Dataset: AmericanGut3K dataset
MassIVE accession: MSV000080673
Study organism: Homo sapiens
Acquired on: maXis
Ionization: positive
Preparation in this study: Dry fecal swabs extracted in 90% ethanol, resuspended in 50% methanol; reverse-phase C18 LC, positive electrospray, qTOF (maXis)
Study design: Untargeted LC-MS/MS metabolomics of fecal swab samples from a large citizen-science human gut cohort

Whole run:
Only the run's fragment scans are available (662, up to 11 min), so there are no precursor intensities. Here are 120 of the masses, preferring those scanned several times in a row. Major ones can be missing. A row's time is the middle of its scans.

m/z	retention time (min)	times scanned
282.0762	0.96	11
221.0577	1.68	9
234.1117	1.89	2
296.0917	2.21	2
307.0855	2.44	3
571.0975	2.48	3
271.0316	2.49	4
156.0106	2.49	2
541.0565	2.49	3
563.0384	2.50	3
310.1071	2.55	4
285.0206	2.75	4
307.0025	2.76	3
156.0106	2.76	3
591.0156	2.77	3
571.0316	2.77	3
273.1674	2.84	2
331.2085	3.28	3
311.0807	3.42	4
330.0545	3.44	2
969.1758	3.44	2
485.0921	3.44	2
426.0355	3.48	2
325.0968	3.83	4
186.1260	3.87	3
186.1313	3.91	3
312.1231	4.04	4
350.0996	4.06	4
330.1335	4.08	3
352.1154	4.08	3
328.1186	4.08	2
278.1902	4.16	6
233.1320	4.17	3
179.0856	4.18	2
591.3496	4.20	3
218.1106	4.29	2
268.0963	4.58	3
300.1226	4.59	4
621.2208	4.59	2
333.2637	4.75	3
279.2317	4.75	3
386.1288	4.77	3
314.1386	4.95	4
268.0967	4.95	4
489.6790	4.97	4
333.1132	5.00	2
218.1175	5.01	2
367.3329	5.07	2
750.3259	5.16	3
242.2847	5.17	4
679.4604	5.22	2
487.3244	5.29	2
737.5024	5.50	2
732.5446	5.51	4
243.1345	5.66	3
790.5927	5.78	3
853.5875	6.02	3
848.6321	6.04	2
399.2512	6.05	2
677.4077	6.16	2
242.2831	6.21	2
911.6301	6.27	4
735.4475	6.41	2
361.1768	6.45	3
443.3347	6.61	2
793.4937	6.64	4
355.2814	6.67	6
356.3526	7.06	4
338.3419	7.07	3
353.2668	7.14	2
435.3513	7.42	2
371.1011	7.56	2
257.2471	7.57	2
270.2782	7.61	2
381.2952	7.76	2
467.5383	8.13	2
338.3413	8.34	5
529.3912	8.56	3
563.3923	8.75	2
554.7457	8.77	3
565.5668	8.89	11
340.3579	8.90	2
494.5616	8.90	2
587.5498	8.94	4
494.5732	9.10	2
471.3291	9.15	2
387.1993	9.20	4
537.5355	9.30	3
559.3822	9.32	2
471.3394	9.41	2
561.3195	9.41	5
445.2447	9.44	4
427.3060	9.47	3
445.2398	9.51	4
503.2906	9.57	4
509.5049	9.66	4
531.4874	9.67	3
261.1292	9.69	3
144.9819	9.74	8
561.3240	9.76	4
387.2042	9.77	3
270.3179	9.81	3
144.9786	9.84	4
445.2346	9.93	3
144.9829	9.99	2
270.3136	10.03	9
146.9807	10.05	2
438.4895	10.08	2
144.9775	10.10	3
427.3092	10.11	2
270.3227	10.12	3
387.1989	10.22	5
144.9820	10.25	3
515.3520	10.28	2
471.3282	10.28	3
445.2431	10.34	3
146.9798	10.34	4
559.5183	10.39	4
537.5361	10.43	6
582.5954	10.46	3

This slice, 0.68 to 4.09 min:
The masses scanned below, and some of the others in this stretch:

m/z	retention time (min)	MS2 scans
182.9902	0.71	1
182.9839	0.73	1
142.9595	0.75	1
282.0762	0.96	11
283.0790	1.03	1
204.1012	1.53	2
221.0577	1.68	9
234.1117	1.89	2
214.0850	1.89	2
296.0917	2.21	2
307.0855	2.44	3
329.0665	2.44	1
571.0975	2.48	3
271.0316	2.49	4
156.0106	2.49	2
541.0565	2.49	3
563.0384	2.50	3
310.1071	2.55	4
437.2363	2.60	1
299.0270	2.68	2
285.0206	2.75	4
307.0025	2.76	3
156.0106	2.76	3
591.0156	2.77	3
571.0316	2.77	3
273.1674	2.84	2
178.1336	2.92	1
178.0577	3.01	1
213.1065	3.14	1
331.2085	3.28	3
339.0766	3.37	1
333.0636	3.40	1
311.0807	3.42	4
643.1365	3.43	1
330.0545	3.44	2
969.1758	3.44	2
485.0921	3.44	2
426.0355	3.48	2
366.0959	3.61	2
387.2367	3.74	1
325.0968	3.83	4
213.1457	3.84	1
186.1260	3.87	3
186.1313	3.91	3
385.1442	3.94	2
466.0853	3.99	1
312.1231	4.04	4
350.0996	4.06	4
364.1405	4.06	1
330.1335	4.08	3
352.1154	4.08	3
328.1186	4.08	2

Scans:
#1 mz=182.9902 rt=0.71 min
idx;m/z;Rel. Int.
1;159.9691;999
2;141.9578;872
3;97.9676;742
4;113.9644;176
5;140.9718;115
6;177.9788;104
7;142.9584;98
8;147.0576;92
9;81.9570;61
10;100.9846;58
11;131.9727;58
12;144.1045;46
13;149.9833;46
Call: Reads as inorganic or metal-containing ion. (p = 0.80)

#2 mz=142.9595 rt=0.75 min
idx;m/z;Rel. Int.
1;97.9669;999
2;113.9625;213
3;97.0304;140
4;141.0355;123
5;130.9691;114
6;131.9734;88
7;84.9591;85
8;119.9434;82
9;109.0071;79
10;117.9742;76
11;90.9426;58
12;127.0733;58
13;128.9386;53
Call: Reads as inorganic or metal-containing ion. (p = 0.80)

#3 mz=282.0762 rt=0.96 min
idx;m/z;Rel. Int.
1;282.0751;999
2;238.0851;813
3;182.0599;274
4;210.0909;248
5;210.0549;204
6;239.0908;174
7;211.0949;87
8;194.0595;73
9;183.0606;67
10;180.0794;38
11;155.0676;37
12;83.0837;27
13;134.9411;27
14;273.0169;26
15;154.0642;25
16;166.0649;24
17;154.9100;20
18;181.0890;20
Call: C16H12NO4+; most likely C16H11NO4 as [M+H]+. No structure assigned. (p = 0.78).
Annotated peaks:
  180.0794: C13H10N+ loss of C3H2O4
  182.0599: C12H8NO+ loss of C4H4O3
  194.0595: C13H8NO+ loss of C3H4O3
  210.0549: C13H8NO2+ loss of C3H4O2
  210.0909: C14H12NO+ loss of C2O3
  238.0851: C15H12NO2+ loss of CO2
  282.0751: C16H12NO4+ (precursor)

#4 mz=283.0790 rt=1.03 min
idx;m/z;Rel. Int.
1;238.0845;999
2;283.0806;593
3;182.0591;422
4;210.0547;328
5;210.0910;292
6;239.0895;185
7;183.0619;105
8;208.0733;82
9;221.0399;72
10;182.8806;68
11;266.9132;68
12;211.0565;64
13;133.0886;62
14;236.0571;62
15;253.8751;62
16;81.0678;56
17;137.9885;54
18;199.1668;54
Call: C16H12NO4+; most likely C16H11NO4 as [M+H]+. No structure assigned. What was isolated is the M+1 isotope of that ion. (p = 0.76)

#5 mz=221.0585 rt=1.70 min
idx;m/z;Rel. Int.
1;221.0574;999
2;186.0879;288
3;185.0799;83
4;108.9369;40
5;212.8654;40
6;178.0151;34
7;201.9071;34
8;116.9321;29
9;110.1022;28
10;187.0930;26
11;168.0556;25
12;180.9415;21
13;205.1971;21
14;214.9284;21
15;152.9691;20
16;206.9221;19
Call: Ion formula C10H10ClN4+; adduct and structure open. This scan alone may not settle the call.

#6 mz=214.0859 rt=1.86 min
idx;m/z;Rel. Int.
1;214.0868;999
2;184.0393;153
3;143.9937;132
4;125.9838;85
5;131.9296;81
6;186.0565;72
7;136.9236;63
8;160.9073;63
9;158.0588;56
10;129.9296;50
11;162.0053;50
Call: Tentative composition C13H12NO2+.

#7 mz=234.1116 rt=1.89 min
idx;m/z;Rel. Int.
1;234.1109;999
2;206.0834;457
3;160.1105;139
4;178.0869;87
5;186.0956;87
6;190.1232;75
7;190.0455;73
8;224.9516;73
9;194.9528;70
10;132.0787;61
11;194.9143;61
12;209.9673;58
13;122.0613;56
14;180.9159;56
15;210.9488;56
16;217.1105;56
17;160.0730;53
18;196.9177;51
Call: Tentative composition C13H16NO3+. This scan alone may not settle the call.

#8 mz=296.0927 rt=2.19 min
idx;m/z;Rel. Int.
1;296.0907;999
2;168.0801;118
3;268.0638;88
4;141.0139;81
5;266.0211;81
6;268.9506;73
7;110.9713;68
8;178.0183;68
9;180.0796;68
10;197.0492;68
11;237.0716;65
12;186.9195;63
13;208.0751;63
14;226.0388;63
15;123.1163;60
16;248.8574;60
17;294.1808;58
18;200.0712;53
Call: Tentative composition C17H14NO4+. This scan alone may not settle the call.

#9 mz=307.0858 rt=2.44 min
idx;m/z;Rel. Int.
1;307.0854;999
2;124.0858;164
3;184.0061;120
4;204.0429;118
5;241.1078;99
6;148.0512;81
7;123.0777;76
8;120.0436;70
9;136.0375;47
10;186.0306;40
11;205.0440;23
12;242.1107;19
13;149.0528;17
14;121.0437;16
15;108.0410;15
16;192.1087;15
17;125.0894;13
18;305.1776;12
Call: Likely Cc1cc(C)nc(NS(=O)(=O)c2ccc(NC=O)cc2)n1 (C13H14N4O3S, [M+H]+). (p = 0.71). Likely class: Benzene and substituted derivatives.
Annotated peaks:
  120.0436: C7H6NO+ from *c1ccc(NC=O)cc1
  121.0437: C3H9N2OS+ loss of C10H6N2O2
  124.0858: C6H10N3+ from *Nc1nc(C)cc(C)n1
  136.0375: C5H4N4O+•
  184.0061: C7H6NO3S+ from *S(=O)(=O)c1ccc(NC=O)cc1
  186.0306: C11H6O3+•
  204.0429: C6H10N3O3S+ loss of C7H5N
  241.1078: C13H13N4O+ loss of H2O2S
  307.0854: C13H15N4O3S+ (precursor)
Candidates for C13H14N4O3S [M+H]+, with the chance of each:
  Cc1cc(C)nc(NS(=O)(=O)c2ccc(NC=O)cc2)n1 0.71
  other 0.29

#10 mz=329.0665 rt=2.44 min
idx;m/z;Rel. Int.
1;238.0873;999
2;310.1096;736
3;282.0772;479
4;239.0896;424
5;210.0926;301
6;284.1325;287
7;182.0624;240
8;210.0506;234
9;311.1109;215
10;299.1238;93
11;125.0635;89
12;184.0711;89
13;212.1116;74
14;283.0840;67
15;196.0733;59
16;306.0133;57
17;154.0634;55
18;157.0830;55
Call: Elutes with scan 9, and together they fit one molecule, C13H14N4O3S, as [M+H]+ there and [M+Na]+ here. The ion is then C13H14N4NaO3S+.
Annotated peaks:
  182.0624: C9H12NOS+ loss of C4H2N3NaO2
  184.0711: C7H10N3O3+ loss of C6H4NNaS
  196.0733: C11H11NNaO+ loss of C2H3N3O2S
  210.0506: C9H7N4NaO+•

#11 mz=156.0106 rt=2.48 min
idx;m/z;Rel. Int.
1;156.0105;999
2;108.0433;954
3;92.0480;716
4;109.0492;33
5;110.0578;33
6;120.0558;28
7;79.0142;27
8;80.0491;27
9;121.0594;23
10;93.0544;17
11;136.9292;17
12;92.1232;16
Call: Tentatively Sulfanilic acid, Nc1ccc(S(=O)(=O)O)cc1 (C6H7NO3S, [M+H-H2O]+). This scan alone may not settle the call. (p = 0.59).
Annotated peaks:
  108.0433: C6H6NO+ loss of OS
  156.0105: C6H6NO2S+ (precursor)
Candidates for C6H7NO3S [M+H-H2O]+, with the chance of each:
  Sulfanilic acid, Nc1ccc(S(=O)(=O)O)cc1 0.59
  other 0.41

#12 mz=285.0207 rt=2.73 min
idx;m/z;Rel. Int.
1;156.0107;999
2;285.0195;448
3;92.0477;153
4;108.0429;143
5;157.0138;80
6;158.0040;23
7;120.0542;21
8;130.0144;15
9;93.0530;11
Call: [M+H]+ of C10H9ClN4O2S: Sulfachloropyridazine, Nc1ccc(S(=O)(=O)Nc2ccc(Cl)nn2)cc1. (p = 0.91). Likely class: Benzene and substituted derivatives.
Annotated peaks:
  108.0429: C4H4N4+•
  156.0107: C6H6NO2S+ from *S(=O)(=O)c1ccc(N)cc1
  285.0195: C10H10ClN4O2S+ (precursor)
Candidates for C10H9ClN4O2S [M+H]+, with the chance of each:
  Sulfachloropyridazine, Nc1ccc(S(=O)(=O)Nc2ccc(Cl)nn2)cc1 0.91
  Sulfaclozine, Nc1ccc(S(=O)(=O)Nc2cncc(Cl)n2)cc1 0.04
  other 0.05

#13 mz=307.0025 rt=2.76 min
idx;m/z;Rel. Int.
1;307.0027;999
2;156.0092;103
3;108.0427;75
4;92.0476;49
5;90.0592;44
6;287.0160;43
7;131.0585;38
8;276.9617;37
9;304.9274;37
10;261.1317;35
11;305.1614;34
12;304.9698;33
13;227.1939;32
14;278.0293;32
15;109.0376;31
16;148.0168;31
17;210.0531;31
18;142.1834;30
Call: Appears at about the same time as scan 12, and together they fit one molecule, C10H9ClN4O2S, as [M+H]+ there and [M+Na]+ here. That would make the ion C10H9ClN4NaO2S+.

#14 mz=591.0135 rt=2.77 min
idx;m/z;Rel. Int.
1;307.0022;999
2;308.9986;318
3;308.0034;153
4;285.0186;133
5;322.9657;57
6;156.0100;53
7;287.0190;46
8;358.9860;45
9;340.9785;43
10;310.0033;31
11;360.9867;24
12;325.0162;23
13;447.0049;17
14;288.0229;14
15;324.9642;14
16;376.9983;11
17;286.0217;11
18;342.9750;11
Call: Appears at about the same time as scan 12, and the two masses fit one molecule, C10H9ClN4O2S, as [M+H]+ there and [2M+Na]+ here. That would make the ion C20H18Cl2N8NaO4S2+.

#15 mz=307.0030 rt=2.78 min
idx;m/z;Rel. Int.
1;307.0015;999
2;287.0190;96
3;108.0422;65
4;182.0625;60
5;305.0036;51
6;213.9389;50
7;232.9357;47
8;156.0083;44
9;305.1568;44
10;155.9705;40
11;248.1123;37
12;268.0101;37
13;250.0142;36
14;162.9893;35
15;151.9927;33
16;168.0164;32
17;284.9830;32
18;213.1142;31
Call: Comes out with scan 12, and the two masses fit one molecule, C10H9ClN4O2S, as [M+H]+ there and [M+Na]+ here. So this ion is probably C10H9ClN4NaO2S+.

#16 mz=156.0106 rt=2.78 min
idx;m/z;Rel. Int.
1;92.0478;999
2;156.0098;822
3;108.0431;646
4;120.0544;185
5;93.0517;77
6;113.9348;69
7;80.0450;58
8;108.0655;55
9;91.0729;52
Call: Tentative composition C6H6NO2S+. This scan alone may not settle the call.

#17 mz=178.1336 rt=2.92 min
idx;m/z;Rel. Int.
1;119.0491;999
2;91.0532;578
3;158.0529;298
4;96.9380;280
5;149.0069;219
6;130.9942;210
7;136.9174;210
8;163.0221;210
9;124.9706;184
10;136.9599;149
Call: Tentative composition C10H16N3+.

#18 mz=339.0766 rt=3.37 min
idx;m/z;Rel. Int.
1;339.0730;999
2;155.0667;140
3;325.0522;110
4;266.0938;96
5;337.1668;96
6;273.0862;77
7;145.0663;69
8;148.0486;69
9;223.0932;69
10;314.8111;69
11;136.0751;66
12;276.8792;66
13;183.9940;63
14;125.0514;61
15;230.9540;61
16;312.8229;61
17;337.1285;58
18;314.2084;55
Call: Tentative composition C13H15N4O5S+. This scan alone may not settle the call.

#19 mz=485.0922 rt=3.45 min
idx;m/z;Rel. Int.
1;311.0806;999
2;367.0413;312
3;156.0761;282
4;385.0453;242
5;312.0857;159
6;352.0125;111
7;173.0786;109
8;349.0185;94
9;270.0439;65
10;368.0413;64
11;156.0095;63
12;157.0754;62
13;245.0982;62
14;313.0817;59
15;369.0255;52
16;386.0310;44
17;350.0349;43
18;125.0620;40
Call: By mass alone: 157.0754 C10H9N2+, 156.0761 C6H10N3O2+.

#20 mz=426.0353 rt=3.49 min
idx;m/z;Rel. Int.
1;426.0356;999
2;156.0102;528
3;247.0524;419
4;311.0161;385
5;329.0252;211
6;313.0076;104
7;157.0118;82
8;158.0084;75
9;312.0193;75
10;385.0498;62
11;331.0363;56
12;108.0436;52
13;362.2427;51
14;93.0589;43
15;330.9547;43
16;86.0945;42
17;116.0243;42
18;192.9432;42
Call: C15H16N5O4S3+; most likely C15H15N5O4S3 as [M+H]+. No structure assigned. This scan alone may not settle the call. (p = 0.77).
Annotated peaks:
  108.0436: C6H6NO+
  156.0102: C6H6NO2S+
  247.0524: C12H11N2O2S+ loss of C3H5N3O2S2
  311.0161: C12H11N2O4S2+ loss of C3H5N3S
  329.0252: C10H11N5O4S2+•
  426.0356: C15H16N5O4S3+ (precursor)
Candidates for C15H15N5O4S3 [M+H]+, with the chance of each:
  Cc1nnc(NS(=O)(=O)c2ccc(NS(=O)(=O)c3ccc(N)cc3)cc2)s1 (in silico) 0.16
  other 0.84

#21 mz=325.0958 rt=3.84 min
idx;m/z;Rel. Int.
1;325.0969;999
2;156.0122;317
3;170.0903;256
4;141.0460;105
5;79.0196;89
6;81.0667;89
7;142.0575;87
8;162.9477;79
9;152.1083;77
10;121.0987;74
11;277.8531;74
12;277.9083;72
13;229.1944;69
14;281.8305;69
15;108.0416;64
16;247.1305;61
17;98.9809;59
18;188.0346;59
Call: Ion formula C13H17N4O4S+; adduct and structure open. This scan alone may not settle the call.

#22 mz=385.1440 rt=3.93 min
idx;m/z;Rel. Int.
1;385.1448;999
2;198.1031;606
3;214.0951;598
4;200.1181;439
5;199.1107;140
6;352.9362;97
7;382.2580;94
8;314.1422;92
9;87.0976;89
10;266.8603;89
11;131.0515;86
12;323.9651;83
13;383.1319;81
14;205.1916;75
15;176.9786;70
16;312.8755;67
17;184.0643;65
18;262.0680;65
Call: Tentative composition C18H21N6O2S+. (p = 0.61).
Annotated peaks:
  131.0515: C6H11OS+
  184.0643: C6H10N5S+
  198.1031: C12H12N3+ loss of C6H9N3O2S
  199.1107: C14H15O+ loss of C4H6N6OS
  200.1181: C12H14N3+ loss of C6H7N3O2S
  214.0951: C10H10N6+•
  314.1422: C16H20N5S+ loss of C2HNO2
  385.1448: C18H21N6O2S+ (precursor)
Candidates for C18H20N6O2S [M+H]+, with the chance of each:
  Cc1cc(N)nc(NS(=O)(=O)N2CCn3c(-c4ccccc4)cnc3C2)c1 0.10
  other 0.90

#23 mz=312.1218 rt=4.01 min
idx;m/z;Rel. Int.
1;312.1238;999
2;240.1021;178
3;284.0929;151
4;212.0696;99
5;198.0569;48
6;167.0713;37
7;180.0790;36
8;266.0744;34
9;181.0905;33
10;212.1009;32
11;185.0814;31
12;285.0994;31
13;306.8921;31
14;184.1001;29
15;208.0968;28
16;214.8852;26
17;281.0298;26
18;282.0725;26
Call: Tentative composition C18H18NO4+. This scan alone may not settle the call. (p = 0.77).
Annotated peaks:
  185.0814: C9H13O4+ loss of C9H5N
  208.0968: C11H14NO3+ loss of C7H4O
  212.0696: C13H10NO2+ loss of C5H8O2
  240.1021: C15H14NO2+ loss of C3H4O2
  284.0929: C16H14NO4+ loss of C2H4
  285.0994: C16H15NO4+•
  312.1238: C18H18NO4+ (precursor)

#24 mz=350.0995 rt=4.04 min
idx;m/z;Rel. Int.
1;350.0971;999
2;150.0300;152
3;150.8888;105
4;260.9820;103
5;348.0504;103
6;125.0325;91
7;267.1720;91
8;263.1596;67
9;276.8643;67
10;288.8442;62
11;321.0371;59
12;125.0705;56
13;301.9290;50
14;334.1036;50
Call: Tentative composition C18H17NNaO5+. This scan alone may not settle the call.

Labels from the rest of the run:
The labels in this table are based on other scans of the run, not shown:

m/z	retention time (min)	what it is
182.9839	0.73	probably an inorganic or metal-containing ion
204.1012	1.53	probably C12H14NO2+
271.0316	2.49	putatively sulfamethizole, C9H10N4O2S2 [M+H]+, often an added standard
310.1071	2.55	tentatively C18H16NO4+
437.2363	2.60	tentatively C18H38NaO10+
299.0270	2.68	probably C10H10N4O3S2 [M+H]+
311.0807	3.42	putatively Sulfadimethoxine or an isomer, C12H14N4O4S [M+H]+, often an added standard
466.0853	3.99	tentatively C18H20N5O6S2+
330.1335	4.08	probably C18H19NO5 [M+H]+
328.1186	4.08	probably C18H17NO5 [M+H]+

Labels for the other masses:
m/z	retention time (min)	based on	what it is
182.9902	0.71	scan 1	probably an inorganic or metal-containing ion
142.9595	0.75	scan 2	probably an inorganic or metal-containing ion
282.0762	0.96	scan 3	probably C16H11NO4 [M+H]+
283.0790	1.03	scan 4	perhaps an isotope peak of C16H12NO4+
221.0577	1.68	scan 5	probably C10H10ClN4+
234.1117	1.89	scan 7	tentatively C13H16NO3+
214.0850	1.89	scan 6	tentatively C13H12NO2+
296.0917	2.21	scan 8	tentatively C17H14NO4+
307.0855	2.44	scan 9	likely Cc1cc(C)nc(NS(=O)(=O)c2ccc(NC=O)cc2)n1, C13H14N4O3S [M+H]+
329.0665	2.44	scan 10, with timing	probably [M+Na]+ of the molecule that gives 307.0855 (likely Cc1cc(C)nc(NS(=O)(=O)c2ccc(NC=O)cc2)n1)
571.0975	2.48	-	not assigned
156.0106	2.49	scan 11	tentatively Sulfanilic acid, C6H7NO3S [M+H-H2O]+, usually a lab contaminant
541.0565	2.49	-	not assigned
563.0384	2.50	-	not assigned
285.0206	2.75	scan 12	Sulfachloropyridazine, C10H9ClN4O2S [M+H]+, often an added standard
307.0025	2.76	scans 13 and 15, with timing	probably [M+Na]+ of the molecule that gives 285.0206 (Sulfachloropyridazine), often an added standard
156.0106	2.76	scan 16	tentatively C6H6NO2S+
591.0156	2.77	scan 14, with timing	probably [2M+Na]+ of the molecule that gives 285.0206 (Sulfachloropyridazine), often an added standard
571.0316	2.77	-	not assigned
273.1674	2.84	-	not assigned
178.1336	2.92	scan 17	tentatively C10H16N3+
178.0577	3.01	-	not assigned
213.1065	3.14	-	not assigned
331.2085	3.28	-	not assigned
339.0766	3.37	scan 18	tentatively C13H15N4O5S+
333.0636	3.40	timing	probably [M+Na]+ of the molecule that gives 311.0807 (putatively Sulfadimethoxine or an isomer), often an added standard
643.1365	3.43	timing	probably [2M+Na]+ of the molecule that gives 311.0807 (putatively Sulfadimethoxine or an isomer), often an added standard
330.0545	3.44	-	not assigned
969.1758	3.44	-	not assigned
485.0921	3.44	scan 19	not assigned
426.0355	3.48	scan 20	probably C15H15N5O4S3 [M+H]+
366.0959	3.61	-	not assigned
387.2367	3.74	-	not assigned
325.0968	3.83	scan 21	probably C13H17N4O4S+
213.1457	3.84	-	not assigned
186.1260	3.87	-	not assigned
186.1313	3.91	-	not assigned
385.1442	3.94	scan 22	tentatively C18H21N6O2S+
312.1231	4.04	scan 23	tentatively C18H18NO4+
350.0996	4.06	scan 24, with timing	probably [M+Na]+ of the molecule that gives 328.1186 (C18H17NO5)
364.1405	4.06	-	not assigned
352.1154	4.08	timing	probably [M+Na]+ of the molecule that gives 330.1335 (C18H19NO5)

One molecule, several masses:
- At 2.44 min, 2 masses probably come from one molecule, likely Cc1cc(C)nc(NS(=O)(=O)c2ccc(NC=O)cc2)n1 (C13H14N4O3S): 307.0855 [M+H]+ and 329.0665 [M+Na]+.
- At 2.75 min, 3 masses probably come from one molecule, Sulfachloropyridazine (C10H9ClN4O2S), often an added standard: 285.0206 [M+H]+, 307.0025 [M+Na]+ and 591.0156 [2M+Na]+.
- At 3.42 min, 3 masses probably come from one molecule, putatively Sulfadimethoxine or an isomer (C12H14N4O4S), often an added standard: 311.0807 [M+H]+, 333.0636 [M+Na]+ and 643.1365 [2M+Na]+.
- At 4.08 min, 2 masses probably come from one molecule, C18H19NO5: 330.1335 [M+H]+ and 352.1154 [M+Na]+.
- At 4.08 min, 2 masses probably come from one molecule, C18H17NO5: 328.1186 [M+H]+ and 350.0996 [M+Na]+.